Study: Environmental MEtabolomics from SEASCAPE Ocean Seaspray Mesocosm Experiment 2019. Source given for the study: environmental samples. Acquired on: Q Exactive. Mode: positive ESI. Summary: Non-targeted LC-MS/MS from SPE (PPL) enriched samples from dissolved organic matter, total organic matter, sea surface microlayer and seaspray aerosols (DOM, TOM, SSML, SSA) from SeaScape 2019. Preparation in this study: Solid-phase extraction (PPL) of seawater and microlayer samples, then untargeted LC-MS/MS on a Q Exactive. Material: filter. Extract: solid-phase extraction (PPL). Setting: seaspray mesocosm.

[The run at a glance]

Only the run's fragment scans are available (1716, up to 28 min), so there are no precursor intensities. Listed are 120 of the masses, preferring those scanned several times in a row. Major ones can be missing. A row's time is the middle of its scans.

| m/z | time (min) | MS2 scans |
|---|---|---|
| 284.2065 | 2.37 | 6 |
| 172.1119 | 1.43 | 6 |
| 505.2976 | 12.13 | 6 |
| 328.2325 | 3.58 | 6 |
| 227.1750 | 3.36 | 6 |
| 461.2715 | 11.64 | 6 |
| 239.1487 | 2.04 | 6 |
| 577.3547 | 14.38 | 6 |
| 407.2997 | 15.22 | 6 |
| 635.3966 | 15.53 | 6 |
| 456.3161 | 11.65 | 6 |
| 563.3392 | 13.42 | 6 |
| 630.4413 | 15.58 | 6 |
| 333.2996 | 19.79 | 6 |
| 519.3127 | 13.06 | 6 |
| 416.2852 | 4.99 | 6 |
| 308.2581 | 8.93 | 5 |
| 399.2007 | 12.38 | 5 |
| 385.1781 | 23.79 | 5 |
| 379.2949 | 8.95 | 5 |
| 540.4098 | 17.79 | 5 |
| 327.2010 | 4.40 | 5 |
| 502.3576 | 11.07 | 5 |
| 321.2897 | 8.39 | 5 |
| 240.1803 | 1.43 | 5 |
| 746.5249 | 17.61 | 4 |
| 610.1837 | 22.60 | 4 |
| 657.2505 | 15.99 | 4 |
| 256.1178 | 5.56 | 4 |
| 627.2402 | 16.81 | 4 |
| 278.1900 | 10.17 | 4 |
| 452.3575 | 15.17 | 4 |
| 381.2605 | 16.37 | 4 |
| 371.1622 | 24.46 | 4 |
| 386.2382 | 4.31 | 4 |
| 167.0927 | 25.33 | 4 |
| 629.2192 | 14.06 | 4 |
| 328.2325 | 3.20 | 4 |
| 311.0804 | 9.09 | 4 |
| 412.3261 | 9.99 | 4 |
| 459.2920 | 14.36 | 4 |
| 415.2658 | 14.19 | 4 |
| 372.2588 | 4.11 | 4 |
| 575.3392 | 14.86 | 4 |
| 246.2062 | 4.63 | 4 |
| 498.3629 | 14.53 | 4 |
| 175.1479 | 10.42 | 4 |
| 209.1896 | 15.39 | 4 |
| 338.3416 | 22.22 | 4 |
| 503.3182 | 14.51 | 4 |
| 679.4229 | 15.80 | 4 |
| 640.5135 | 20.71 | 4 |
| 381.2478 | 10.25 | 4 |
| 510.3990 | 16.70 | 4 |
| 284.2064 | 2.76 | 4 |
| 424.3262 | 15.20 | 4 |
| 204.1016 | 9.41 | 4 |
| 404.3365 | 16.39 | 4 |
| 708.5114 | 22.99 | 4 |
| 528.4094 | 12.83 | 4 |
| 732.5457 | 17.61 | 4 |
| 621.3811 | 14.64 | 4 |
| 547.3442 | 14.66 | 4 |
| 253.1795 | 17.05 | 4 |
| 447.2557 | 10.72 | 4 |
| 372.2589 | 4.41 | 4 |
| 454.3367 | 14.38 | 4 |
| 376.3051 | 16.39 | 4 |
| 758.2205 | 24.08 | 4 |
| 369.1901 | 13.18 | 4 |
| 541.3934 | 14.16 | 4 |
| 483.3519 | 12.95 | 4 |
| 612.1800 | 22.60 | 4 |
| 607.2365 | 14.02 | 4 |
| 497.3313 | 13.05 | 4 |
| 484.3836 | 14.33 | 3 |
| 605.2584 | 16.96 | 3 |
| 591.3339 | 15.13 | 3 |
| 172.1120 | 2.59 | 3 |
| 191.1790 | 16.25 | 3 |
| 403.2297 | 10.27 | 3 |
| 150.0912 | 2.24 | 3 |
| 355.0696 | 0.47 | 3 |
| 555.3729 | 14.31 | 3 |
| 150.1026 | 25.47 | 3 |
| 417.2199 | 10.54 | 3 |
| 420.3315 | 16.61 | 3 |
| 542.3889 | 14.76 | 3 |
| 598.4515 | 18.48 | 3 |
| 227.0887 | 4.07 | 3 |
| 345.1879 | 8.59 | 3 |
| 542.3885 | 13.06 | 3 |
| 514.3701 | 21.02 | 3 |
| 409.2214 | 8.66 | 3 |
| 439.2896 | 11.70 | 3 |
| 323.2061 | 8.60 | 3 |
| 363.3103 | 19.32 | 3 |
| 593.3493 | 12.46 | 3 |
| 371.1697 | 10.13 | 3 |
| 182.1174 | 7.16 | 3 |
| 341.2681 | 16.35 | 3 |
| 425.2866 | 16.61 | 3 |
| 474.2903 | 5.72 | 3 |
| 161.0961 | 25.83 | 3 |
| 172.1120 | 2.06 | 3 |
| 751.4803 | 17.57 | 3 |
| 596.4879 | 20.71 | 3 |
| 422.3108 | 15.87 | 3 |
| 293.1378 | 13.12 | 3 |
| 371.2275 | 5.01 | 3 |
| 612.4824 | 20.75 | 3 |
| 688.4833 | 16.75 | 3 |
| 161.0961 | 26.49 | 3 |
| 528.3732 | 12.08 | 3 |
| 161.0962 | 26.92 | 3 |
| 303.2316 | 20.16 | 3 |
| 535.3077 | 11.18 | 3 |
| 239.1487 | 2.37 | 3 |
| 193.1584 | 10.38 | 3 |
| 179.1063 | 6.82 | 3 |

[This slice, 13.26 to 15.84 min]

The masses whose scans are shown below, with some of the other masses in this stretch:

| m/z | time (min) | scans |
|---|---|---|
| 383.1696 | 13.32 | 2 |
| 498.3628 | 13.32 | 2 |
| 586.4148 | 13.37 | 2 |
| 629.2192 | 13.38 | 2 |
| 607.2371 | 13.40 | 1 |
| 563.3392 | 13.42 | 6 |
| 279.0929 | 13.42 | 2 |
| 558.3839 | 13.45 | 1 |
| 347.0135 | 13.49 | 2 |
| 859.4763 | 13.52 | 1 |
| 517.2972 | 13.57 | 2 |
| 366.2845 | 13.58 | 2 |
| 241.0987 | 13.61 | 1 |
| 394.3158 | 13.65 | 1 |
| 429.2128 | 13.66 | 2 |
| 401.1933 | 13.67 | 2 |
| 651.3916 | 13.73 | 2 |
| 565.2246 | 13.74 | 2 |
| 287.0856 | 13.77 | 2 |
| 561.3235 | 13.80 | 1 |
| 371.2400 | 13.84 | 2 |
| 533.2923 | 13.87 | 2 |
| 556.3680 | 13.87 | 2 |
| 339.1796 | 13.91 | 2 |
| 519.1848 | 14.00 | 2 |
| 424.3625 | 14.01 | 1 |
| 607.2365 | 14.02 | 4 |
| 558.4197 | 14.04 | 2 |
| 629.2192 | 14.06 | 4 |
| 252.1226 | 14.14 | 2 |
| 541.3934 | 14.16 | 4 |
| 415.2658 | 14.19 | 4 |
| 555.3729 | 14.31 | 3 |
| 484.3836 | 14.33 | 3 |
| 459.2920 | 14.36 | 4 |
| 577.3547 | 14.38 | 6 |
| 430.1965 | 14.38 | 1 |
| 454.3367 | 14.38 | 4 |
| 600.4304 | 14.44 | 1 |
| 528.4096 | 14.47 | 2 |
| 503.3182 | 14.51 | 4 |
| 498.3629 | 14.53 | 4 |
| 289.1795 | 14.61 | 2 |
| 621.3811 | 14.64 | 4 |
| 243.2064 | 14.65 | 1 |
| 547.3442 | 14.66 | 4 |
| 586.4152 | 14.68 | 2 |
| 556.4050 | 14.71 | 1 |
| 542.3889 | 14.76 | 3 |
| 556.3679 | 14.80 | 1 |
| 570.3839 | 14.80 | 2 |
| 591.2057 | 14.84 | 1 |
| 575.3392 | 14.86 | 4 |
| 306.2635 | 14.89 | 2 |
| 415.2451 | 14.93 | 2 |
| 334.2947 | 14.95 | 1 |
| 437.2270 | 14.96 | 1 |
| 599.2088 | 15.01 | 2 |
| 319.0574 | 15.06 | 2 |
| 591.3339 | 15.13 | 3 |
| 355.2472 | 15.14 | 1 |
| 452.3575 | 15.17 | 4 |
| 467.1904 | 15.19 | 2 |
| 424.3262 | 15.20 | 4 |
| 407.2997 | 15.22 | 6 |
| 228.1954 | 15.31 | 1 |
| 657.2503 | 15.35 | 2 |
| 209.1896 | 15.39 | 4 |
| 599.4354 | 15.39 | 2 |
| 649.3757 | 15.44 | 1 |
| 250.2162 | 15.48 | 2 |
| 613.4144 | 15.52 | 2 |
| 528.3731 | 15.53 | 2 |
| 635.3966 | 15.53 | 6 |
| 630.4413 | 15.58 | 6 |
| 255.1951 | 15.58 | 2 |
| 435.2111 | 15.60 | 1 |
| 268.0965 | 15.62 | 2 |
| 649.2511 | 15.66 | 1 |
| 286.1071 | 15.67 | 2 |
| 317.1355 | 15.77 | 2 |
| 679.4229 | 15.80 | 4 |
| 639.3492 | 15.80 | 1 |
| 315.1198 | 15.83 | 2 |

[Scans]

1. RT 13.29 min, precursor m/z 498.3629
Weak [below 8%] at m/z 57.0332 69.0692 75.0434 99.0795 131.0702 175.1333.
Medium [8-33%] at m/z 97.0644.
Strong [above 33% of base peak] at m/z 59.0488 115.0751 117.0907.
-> Likely formula C24H48O9 ([M+NH4]+, ion C24H52NO9+). Likely class: Organooxygen compounds.
Assigned peaks: 175.1333: C9H19O3+; 131.0702: C6H11O3+; 117.0907: C6H13O2+; 115.0751: C6H11O2+; 99.0795: C6H11O+; 97.0644: C6H9O+; 59.0488: C3H7O+; 57.0332: C3H5O+

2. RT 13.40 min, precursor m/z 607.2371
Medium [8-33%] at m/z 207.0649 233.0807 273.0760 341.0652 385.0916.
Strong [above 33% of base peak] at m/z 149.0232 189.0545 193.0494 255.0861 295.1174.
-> Tentative composition C28H40NaO13+. This scan alone may not settle the call.
Assigned peaks: 295.1174: C15H19O6+; 273.0760: C15H13O5+; 255.0861: C12H15O6+; 233.0807: C13H13O4+; 207.0649: C11H11O4+; 193.0494: C10H9O4+; 189.0545: C11H9O3+; 149.0232: C8H5O3+

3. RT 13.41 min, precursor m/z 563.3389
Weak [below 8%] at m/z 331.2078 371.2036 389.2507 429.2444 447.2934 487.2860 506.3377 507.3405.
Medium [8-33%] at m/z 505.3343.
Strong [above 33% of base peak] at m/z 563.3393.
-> Likely formula C26H52O11 ([M+Na]+, ion C26H52NaO11+).
Candidates for C26H52O11 [M+Na]+, with the chance of each: 0.09 CC(O)COC(C)COC(C)COC(C)COC(C)COC(C)COC(C)COC(C)COCC(=O)O (in silico); 0.06 CC(CO)OCC(C)OCC(C)OCC(C)OCC(C)OCC(C)OCC(C)OCC(C)OCC(=O)O (in silico); 0.85 not listed
Assigned peaks: 563.3393: C26H52NaO11+ (precursor); 505.3343: C24H50NaO9+ loss of C2H2O2; 487.2860: C23H44NaO9+ loss of C3H8O2; 447.2934: C23H43O8+; 429.2444: C20H38NaO8+; 389.2507: C18H38NaO7+; 371.2036: C17H32NaO7+; 331.2078: C15H32NaO6+

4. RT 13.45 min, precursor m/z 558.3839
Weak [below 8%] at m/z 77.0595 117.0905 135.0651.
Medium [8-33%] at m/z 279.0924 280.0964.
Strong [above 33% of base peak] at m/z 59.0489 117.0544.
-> Comes out with scan 3, and together they fit one molecule, C26H52O11, as [M+Na]+ there and [M+NH4]+ here. The ion is then C26H56NO11+.
Assigned peaks: 117.0544: C5H9O3+; 59.0489: C3H7O+

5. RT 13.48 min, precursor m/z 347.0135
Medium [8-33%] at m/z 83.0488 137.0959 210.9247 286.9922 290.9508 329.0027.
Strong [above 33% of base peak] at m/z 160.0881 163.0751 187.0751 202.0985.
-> Precursor loses H2O to 329.0027, C4H8 to 290.9508, C2H4O2 to 286.9922. Fragments with one fitting formula: 137.0959 C9H13O+, 83.0488 C5H7O+. No formula scored well. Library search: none.

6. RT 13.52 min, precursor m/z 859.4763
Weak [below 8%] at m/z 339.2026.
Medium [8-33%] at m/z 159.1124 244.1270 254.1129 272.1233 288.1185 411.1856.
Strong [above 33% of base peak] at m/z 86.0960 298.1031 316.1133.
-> Tentative composition C38H67N8O14+.
Assigned peaks: 316.1133: C12H18N3O7+; 298.1031: C12H16N3O6+; 288.1185: C11H18N3O6+; 272.1233: C11H18N3O5+; 254.1129: C11H16N3O4+; 159.1124: C7H15N2O2+; 86.0960: C5H12N+

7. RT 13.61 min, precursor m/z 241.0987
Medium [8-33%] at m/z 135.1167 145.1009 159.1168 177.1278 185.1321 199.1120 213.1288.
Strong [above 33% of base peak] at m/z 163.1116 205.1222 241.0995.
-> Precursor loses HCl to 205.1222. Fragments with one fitting formula: 163.1116 C11H15O+, 159.1168 C12H15+, 145.1009 C11H13+, 135.1167 C10H15+. Formula candidates: C13H18ClO2+, score 0.40. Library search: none.

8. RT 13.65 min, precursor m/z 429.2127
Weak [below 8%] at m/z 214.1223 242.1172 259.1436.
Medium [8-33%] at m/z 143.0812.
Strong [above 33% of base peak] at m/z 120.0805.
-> Tentative composition C22H29N4O5+.
Assigned peaks: 214.1223: C14H16NO+; 143.0812: C6H11N2O2+; 120.0805: C8H10N+

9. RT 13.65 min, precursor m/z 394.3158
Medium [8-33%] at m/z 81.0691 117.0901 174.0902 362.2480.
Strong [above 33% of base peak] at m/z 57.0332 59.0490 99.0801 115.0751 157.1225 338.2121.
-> Fragments with one fitting formula: 115.0751 C6H11O2+, 99.0801 C6H11O+, 59.0490 C3H7O+, 57.0332 C3H5O+. No formula scored well. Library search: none.

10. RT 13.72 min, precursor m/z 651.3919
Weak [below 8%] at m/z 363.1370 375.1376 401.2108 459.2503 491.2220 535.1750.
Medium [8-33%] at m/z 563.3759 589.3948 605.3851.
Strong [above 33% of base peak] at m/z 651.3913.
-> Precursor loses CH2O2 to 605.3851. No formula scored well. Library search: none.

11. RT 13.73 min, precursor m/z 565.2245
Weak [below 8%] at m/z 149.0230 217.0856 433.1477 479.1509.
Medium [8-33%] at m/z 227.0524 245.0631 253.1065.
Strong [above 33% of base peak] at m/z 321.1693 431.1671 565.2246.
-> Likely formula C26H38O12 ([M+Na]+, ion C26H38NaO12+).
Assigned peaks: 565.2246: C26H38NaO12+ (precursor); 479.1509: C21H28NaO11+ loss of C5H10O; 431.1671: C21H28NaO8+; 321.1693: C18H25O5+; 253.1065: C13H17O5+; 245.0631: C8H14NaO7+; 227.0524: C8H12NaO6+; 217.0856: C13H13O3+; 149.0230: C8H5O3+

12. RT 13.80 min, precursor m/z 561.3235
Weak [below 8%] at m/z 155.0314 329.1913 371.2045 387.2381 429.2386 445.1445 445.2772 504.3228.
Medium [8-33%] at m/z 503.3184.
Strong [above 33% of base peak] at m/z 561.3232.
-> Likely formula C26H50O11 ([M+Na]+, ion C26H50NaO11+).
Assigned peaks: 561.3232: C26H50NaO11+ (precursor); 503.3184: C24H48NaO9+ loss of C2H2O2; 445.2772: C21H42NaO8+; 387.2381: C20H35O7+; 371.2045: C17H32NaO7+; 155.0314: C5H8NaO4+

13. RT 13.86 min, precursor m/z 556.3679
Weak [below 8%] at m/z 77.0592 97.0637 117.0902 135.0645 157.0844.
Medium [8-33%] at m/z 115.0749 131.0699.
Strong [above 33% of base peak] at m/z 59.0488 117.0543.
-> Elutes with scan 12, and the two masses fit one molecule, C26H50O11, as [M+Na]+ there and [M+NH4]+ here. The ion is then C26H54NO11+.
Assigned peaks: 131.0699: C6H11O3+; 117.0543: C5H9O3+; 115.0749: C6H11O2+; 59.0488: C3H7O+

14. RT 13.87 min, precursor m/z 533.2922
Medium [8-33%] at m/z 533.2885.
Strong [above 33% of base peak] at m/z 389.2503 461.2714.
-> Tentative composition C24H46NaO11+. This scan alone may not settle the call.
Assigned peaks: 533.2885: C24H46NaO11+ (precursor); 461.2714: C21H42NaO9+ loss of C3H4O2; 389.2503: C18H38NaO7+

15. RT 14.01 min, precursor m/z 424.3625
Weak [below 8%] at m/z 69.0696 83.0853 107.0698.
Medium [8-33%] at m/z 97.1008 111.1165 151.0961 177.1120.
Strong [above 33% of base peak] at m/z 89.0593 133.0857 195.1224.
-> Likely formula C22H46O6 ([M+NH4]+, ion C22H50NO6+).
Assigned peaks: 195.1224: C8H19O5+; 151.0961: C6H15O4+; 111.1165: C8H15+; 107.0698: C4H11O3+; 97.1008: C7H13+; 83.0853: C6H11+

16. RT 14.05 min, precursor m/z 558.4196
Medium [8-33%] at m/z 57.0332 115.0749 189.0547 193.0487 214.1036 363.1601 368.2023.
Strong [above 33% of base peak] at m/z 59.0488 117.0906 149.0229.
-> [M+NH4]+ of C27H56O10, probably PPG (9), CC(O)COC(C)COC(C)COC(C)COC(C)COC(C)COC(C)COC(C)COC(C)CO. Likely class: Organooxygen compounds.
Candidates for C27H56O10 [M+NH4]+, with the chance of each: 0.83 PPG (9), CC(O)COC(C)COC(C)COC(C)COC(C)COC(C)COC(C)COC(C)COC(C)CO; 0.17 not listed
Assigned peaks: 193.0487: C10H9O4+; 189.0547: C11H9O3+; 149.0229: C8H5O3+; 117.0906: C6H13O2+; 115.0749: C6H11O2+; 59.0488: C3H7O+; 57.0332: C3H5O+

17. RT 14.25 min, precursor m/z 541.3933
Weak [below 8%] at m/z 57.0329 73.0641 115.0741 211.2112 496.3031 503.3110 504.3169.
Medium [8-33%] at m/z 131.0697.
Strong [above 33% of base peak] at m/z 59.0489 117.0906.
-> [M+H]+ of C27H56O10, probably PPG (9), CC(O)COC(C)COC(C)COC(C)COC(C)COC(C)COC(C)COC(C)COC(C)CO.
Candidates for C27H56O10 [M+H]+, with the chance of each: 0.80 PPG (9), CC(O)COC(C)COC(C)COC(C)COC(C)COC(C)COC(C)COC(C)COC(C)CO; 0.20 not listed
Assigned peaks: 131.0697: C6H11O3+; 117.0906: C6H13O2+; 73.0641: C4H9O+; 59.0489: C3H7O+; 57.0329: C3H5O+

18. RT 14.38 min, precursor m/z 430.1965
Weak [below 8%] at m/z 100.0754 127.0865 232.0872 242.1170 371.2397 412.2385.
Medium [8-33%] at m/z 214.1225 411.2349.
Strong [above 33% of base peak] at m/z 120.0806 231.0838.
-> Fragments with one fitting formula: 127.0865 C6H11N2O+, 120.0806 C8H10N+. Possible markers: 120.0806 (phenylalanine immonium). No formula scored well. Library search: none.

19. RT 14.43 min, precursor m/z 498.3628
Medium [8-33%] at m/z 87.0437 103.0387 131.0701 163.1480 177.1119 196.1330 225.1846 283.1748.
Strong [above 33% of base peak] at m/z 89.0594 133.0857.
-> Likely formula C24H48O9 ([M+NH4]+, ion C24H52NO9+).
Assigned peaks: 283.1748: C12H27O7+; 225.1846: C14H25O2+; 196.1330: C11H18NO2+; 177.1119: C8H17O4+; 163.1480: C12H19+; 133.0857: C6H13O3+; 131.0701: C6H11O3+; 103.0387: C4H7O3+; 89.0594: C4H9O2+; 87.0437: C4H7O2+

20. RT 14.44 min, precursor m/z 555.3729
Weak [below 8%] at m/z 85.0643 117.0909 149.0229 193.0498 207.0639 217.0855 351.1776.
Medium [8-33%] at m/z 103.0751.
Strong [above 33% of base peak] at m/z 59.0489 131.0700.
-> Likely formula C27H54O11 ([M+H]+, ion C27H55O11+).
Candidates for C27H54O11 [M+H]+, with the chance of each: 0.13 CC(O)COC(C)COC(C)COC(C)COC(C)COC(C)COC(C)COC(C)COC(C)C(=O)O (in silico); 0.08 CC(O)COC(C)COC(C)COC(C)COC(C)COC(C)COC(C)COC(C)COCCC(=O)O; 0.06 CC(O)COC(C)COC(C)COC(C)C(=O)OC(C)COC(C)COC(C)COC(C)COC(C)CO; 0.73 not listed
Assigned peaks: 217.0855: C13H13O3+; 193.0498: C10H9O4+; 149.0229: C8H5O3+; 131.0700: C6H11O3+; 117.0909: C6H13O2+; 103.0751: C5H11O2+; 59.0489: C3H7O+

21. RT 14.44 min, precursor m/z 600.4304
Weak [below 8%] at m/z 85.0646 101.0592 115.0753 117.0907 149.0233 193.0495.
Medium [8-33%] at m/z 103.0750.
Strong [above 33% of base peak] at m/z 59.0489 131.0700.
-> Likely formula C29H58O11 ([M+NH4]+, ion C29H62NO11+).
Assigned peaks: 131.0700: C6H11O3+; 117.0907: C6H13O2+; 103.0750: C5H11O2+; 59.0489: C3H7O+

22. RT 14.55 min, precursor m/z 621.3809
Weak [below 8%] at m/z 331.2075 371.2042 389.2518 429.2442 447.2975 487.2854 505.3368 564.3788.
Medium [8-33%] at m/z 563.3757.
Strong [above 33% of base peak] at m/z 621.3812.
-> Tentative composition C29H58NaO12+.
Candidates for C29H58O12 [M+Na]+, with the chance of each: 0.09 CC(O)COC(C)COC(C)COC(C)COC(C)COC(C)COC(C)COC(C)COC(C)COCC(=O)O (in silico); 0.05 CC(CO)OCC(C)OCC(C)OCC(C)OCC(C)OCC(C)OCC(C)OCC(C)OCC(C)OCC(=O)O (in silico); 0.86 not listed
Assigned peaks: 621.3812: C29H58NaO12+ (precursor); 563.3757: C27H56NaO10+ loss of C2H2O2; 505.3368: C26H49O9+; 429.2442: C20H38NaO8+; 389.2518: C20H37O7+; 371.2042: C17H32NaO7+

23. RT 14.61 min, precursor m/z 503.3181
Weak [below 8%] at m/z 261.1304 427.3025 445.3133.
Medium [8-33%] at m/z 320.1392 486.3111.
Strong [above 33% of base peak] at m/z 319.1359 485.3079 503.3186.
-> Appears at about the same time as scan 19, and together they fit one molecule, C24H48O9, as [M+NH4]+ there and [M+Na]+ here. That would make the ion C24H48NaO9+.
Assigned peaks: 503.3186: C24H48NaO9+ (precursor); 485.3079: C24H46NaO8+ loss of H2O; 319.1359: C12H24NaO8+

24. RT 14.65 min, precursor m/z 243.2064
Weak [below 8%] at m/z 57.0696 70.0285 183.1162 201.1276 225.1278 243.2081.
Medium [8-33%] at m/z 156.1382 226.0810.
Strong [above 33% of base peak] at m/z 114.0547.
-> Tentatively N,N-dibutylmorpholine-4-carboxamide, CCCCN(CCCC)C(=O)N1CCOCC1 (C13H26N2O2, [M+H]+). Likely class: Oxazinanes.
Candidates for C13H26N2O2 [M+H]+, with the chance of each: 0.52 N,N-dibutylmorpholine-4-carboxamide, CCCCN(CCCC)C(=O)N1CCOCC1; 0.48 not listed
Assigned peaks: 243.2081: C13H27N2O2+ (precursor); 156.1382: C9H18NO+ loss of C4H9NO; 114.0547: C5H8NO2+; 70.0285: C3H4NO+; 57.0696: C4H9+

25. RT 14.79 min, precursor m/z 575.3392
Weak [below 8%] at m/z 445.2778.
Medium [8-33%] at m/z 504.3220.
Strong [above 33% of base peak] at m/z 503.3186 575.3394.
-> Tentative composition C27H52NaO11+. This ion alone may not settle the call.
Assigned peaks: 575.3394: C27H52NaO11+ (precursor); 503.3186: C24H48NaO9+ loss of C3H4O2

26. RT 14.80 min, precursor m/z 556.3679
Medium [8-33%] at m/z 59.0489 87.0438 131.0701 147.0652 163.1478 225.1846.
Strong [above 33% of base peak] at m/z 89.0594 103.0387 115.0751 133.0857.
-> Formula candidates: C26H54NO11+, score 0.52. The first would be C26H50O11 as [M+NH4]+. Under C26H54NO11+: assigned product ions: 225.1846 C14H25O2+, 163.1478 C12H19+, 147.0652 C6H11O4+, 133.0857 C6H13O3+, 131.0701 C6H11O3+, 115.0751 C6H11O2+, 103.0387 C4H7O3+, 89.0594 C4H9O2+, 87.0438 C4H7O2+, 59.0489 C3H7O+. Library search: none.

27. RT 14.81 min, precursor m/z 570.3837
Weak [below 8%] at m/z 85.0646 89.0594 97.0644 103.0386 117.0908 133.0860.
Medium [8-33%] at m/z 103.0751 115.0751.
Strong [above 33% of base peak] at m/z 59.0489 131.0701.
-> Tentative composition C27H56NO11+.
Assigned peaks: 131.0701: C6H11O3+; 117.0908: C6H13O2+; 115.0751: C6H11O2+; 103.0751: C5H11O2+; 59.0489: C3H7O+

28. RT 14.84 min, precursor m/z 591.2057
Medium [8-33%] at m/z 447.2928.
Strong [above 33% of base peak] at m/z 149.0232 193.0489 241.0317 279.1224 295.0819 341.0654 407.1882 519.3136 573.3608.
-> Composition C29H35O13+; not identified further. This ion alone may not settle the call.

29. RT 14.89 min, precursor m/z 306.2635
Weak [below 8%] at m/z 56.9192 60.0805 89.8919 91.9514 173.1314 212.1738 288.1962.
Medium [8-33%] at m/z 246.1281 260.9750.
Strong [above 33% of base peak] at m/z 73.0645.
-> Tentative composition C16H36NO4+.
Assigned peaks: 73.0645: C4H9O+; 60.0805: C3H10N+

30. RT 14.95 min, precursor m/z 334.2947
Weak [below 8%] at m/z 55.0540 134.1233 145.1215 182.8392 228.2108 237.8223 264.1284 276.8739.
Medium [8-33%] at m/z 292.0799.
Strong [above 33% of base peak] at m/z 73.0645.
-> Composition C18H40NO4+; not identified further. This scan alone may not settle the call.
Assigned peaks: 73.0645: C4H9O+; 55.0540: C4H7+

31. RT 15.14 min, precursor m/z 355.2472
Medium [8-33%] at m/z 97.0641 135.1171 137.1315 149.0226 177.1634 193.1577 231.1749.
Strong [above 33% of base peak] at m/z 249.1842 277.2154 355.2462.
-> Fragments with one fitting formula: 149.0226 C8H5O3+. Possible markers: 149.0226 (phthalate). Formula candidates: C20H35O5+, score 0.43. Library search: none.

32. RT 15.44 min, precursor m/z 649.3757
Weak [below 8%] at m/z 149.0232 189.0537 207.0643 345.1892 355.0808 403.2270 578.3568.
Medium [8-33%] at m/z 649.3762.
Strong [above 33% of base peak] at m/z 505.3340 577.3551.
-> Tentative composition C30H58NaO13+.
Assigned peaks: 649.3762: C30H58NaO13+ (precursor); 577.3551: C27H54NaO11+ loss of C3H4O2; 505.3340: C24H50NaO9+; 149.0232: C8H5O3+

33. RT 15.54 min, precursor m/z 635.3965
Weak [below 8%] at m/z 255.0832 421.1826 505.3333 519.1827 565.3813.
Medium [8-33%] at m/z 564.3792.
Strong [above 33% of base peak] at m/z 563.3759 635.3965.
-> Likely formula C30H60O12 ([M+Na]+, ion C30H60NaO12+). This scan alone may not settle the call.
Assigned peaks: 635.3965: C30H60NaO12+ (precursor); 563.3759: C27H56NaO10+ loss of C3H4O2

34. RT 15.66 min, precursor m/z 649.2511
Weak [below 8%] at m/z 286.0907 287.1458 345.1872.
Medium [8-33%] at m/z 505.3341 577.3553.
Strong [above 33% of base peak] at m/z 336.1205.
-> [2M+Na]+ of C18H19NO4, probably Coumarin 314, CCOC(=O)c1cc2cc3c4c(c2oc1=O)CCCN4CCC3. This ion alone may not settle the call.
Assigned peaks: 336.1205: C18H19NNaO4+

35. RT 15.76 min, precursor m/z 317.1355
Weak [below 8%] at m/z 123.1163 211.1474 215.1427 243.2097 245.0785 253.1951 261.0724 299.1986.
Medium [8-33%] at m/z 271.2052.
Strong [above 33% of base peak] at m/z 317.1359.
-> Tentative composition C16H22NaO5+.
Assigned peaks: 317.1359: C16H22NaO5+ (precursor); 261.0724: C12H14NaO5+ loss of C4H8; 245.0785: C12H14NaO4+ loss of C4H8O; 215.1427: C15H19O+; 123.1163: C9H15+

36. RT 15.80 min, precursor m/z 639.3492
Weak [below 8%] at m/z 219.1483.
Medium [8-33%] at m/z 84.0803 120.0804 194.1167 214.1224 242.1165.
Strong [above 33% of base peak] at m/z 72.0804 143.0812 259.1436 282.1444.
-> Fragments with one fitting formula: 143.0812 C6H11N2O2+, 120.0804 C8H10N+, 84.0803 C5H10N+, 72.0804 C4H10N+. Possible markers: 120.0804 (phenylalanine immonium). Formula candidates: C33H47N6O7+, score 0.11. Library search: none.

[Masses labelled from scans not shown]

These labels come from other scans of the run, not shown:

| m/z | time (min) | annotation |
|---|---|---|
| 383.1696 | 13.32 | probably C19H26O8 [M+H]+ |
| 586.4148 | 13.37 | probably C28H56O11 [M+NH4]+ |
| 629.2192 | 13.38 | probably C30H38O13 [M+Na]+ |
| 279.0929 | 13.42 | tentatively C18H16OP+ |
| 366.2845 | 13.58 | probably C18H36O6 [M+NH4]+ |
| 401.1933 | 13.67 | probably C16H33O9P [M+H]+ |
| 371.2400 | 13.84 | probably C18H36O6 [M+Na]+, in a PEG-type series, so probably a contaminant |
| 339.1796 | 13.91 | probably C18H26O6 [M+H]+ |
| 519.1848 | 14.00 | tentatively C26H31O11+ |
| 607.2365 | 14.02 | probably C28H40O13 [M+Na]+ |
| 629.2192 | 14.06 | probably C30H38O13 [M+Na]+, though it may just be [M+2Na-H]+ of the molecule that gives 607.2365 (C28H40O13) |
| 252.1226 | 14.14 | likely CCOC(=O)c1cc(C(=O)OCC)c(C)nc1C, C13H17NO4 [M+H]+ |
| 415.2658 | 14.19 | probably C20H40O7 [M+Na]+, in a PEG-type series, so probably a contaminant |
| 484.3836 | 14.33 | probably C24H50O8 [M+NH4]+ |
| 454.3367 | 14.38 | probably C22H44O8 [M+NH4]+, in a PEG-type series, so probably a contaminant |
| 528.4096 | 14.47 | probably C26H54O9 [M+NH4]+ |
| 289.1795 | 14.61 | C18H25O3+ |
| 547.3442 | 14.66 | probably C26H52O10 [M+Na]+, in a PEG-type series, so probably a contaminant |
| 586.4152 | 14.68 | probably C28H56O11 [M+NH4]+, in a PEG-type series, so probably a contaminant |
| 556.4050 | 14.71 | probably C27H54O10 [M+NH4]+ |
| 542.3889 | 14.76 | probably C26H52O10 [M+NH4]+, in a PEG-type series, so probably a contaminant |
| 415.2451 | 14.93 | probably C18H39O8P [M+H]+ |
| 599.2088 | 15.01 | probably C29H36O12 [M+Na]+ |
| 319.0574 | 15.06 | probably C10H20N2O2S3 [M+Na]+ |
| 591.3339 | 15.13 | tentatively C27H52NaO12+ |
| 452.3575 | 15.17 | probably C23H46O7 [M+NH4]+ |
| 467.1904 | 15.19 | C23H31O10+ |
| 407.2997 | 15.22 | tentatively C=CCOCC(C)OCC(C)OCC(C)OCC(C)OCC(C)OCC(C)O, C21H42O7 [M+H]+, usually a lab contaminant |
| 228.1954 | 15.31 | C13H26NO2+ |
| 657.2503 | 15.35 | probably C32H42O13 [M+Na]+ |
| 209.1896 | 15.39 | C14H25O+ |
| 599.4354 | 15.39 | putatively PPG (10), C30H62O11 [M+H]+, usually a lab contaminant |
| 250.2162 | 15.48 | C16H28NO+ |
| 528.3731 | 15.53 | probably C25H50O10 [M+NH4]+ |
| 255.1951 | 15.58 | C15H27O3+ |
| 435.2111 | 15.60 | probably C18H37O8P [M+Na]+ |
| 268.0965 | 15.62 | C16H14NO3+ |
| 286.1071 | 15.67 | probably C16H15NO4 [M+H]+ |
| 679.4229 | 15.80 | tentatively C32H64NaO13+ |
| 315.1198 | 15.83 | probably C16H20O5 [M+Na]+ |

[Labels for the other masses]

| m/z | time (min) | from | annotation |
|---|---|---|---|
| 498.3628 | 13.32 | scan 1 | probably C24H48O9 [M+NH4]+ |
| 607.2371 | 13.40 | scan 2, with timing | tentatively C28H40NaO13+, though it may just be [M+H]+ of the molecule that gives 629.2192 (C30H38O13) |
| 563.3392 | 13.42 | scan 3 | probably C26H52O11 [M+Na]+ |
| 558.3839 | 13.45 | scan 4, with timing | probably [M+NH4]+ of the molecule that gives 563.3392 (C26H52O11) |
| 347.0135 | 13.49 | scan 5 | no label |
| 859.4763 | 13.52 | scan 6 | tentatively C38H67N8O14+ |
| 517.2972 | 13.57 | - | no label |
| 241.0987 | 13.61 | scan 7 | no label |
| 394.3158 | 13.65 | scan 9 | no label |
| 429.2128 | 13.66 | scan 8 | tentatively C22H29N4O5+ |
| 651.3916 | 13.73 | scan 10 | no label |
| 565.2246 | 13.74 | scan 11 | probably C26H38O12 [M+Na]+ |
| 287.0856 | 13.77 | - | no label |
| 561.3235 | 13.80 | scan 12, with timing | probably [M+Na]+ of the molecule that gives 556.3680 (C26H50O11) |
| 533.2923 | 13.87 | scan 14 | tentatively C24H46NaO11+ |
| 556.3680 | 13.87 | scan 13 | probably C26H50O11 [M+NH4]+ |
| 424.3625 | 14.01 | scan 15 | probably C22H46O6 [M+NH4]+ |
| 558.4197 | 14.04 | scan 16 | likely PPG (9), C27H56O10 [M+NH4]+, usually a lab contaminant |
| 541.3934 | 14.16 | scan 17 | likely PPG (9), C27H56O10 [M+H]+, usually a lab contaminant |
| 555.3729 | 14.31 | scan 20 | probably C27H54O11 [M+H]+ |
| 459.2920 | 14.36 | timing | probably [M+Na]+ of the molecule that gives 454.3367 (C22H44O8), in a PEG-type series, so probably a contaminant |
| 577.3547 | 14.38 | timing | probably [M+Na]+ of the molecule that gives 555.3729 (C27H54O11) |
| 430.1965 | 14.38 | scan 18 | no label |
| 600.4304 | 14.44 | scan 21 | probably C29H58O11 [M+NH4]+ |
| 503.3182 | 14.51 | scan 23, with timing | probably [M+Na]+ of the molecule that gives 498.3629 (C24H48O9), in a PEG-type series, so probably a contaminant |
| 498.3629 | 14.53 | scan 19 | probably C24H48O9 [M+NH4]+, in a PEG-type series, so probably a contaminant |
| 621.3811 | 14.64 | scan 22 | tentatively C29H58NaO12+ |
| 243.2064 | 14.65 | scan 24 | tentatively N,N-dibutylmorpholine-4-carboxamide, C13H26N2O2 [M+H]+, usually a lab contaminant |
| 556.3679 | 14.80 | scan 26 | no label |
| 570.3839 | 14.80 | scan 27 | tentatively C27H56NO11+ |
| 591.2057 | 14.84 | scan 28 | probably C29H35O13+ |
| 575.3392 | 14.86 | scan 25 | tentatively C27H52NaO11+ |
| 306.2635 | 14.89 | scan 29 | tentatively C16H36NO4+ |
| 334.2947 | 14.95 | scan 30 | probably C18H40NO4+ |
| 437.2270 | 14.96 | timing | probably [M+Na]+ of the molecule that gives 415.2451 (C18H39O8P) |
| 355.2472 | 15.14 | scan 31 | no label |
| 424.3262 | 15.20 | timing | probably [M+NH4]+ of the molecule that gives 407.2997 (tentatively C=CCOCC(C)OCC(C)OCC(C)OCC(C)OCC(C)OCC(C)O), usually a lab contaminant |
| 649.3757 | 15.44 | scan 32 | tentatively C30H58NaO13+ |
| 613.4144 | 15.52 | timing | probably [M+H]+ of the molecule that gives 635.3966 (C30H60O12) |
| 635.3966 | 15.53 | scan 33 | probably C30H60O12 [M+Na]+ |
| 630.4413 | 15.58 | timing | probably [M+NH4]+ of the molecule that gives 635.3966 (C30H60O12) |
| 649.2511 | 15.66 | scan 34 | likely Coumarin 314, C18H19NO4 [2M+Na]+, usually a lab contaminant |
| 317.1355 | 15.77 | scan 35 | tentatively C16H22NaO5+ |
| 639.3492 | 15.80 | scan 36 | no label |

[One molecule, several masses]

- At 13.42 min, 2 masses probably come from one molecule, C26H52O11: 563.3392 [M+Na]+ and 558.3839 [M+NH4]+.
- At 13.87 min, 2 masses probably come from one molecule, C26H50O11: 556.3680 [M+NH4]+ and 561.3235 [M+Na]+.
- At 14.31 min, 2 masses probably come from one molecule, C27H54O11: 555.3729 [M+H]+ and 577.3547 [M+Na]+.
- At 14.38 min, 2 masses probably come from one molecule, C22H44O8, in a PEG-type series, so probably a contaminant: 454.3367 [M+NH4]+ and 459.2920 [M+Na]+.
- At 14.53 min, 2 masses probably come from one molecule, C24H48O9, in a PEG-type series, so probably a contaminant: 498.3629 [M+NH4]+ and 503.3182 [M+Na]+.
- At 14.93 min, 2 masses probably come from one molecule, C18H39O8P: 415.2451 [M+H]+ and 437.2270 [M+Na]+.
- At 15.22 min, 2 masses probably come from one molecule, tentatively C=CCOCC(C)OCC(C)OCC(C)OCC(C)OCC(C)OCC(C)O (C21H42O7), usually a lab contaminant: 407.2997 [M+H]+ and 424.3262 [M+NH4]+.
- At 15.53 min, 3 masses probably come from one molecule, C30H60O12: 635.3966 [M+Na]+, 613.4144 [M+H]+ and 630.4413 [M+NH4]+.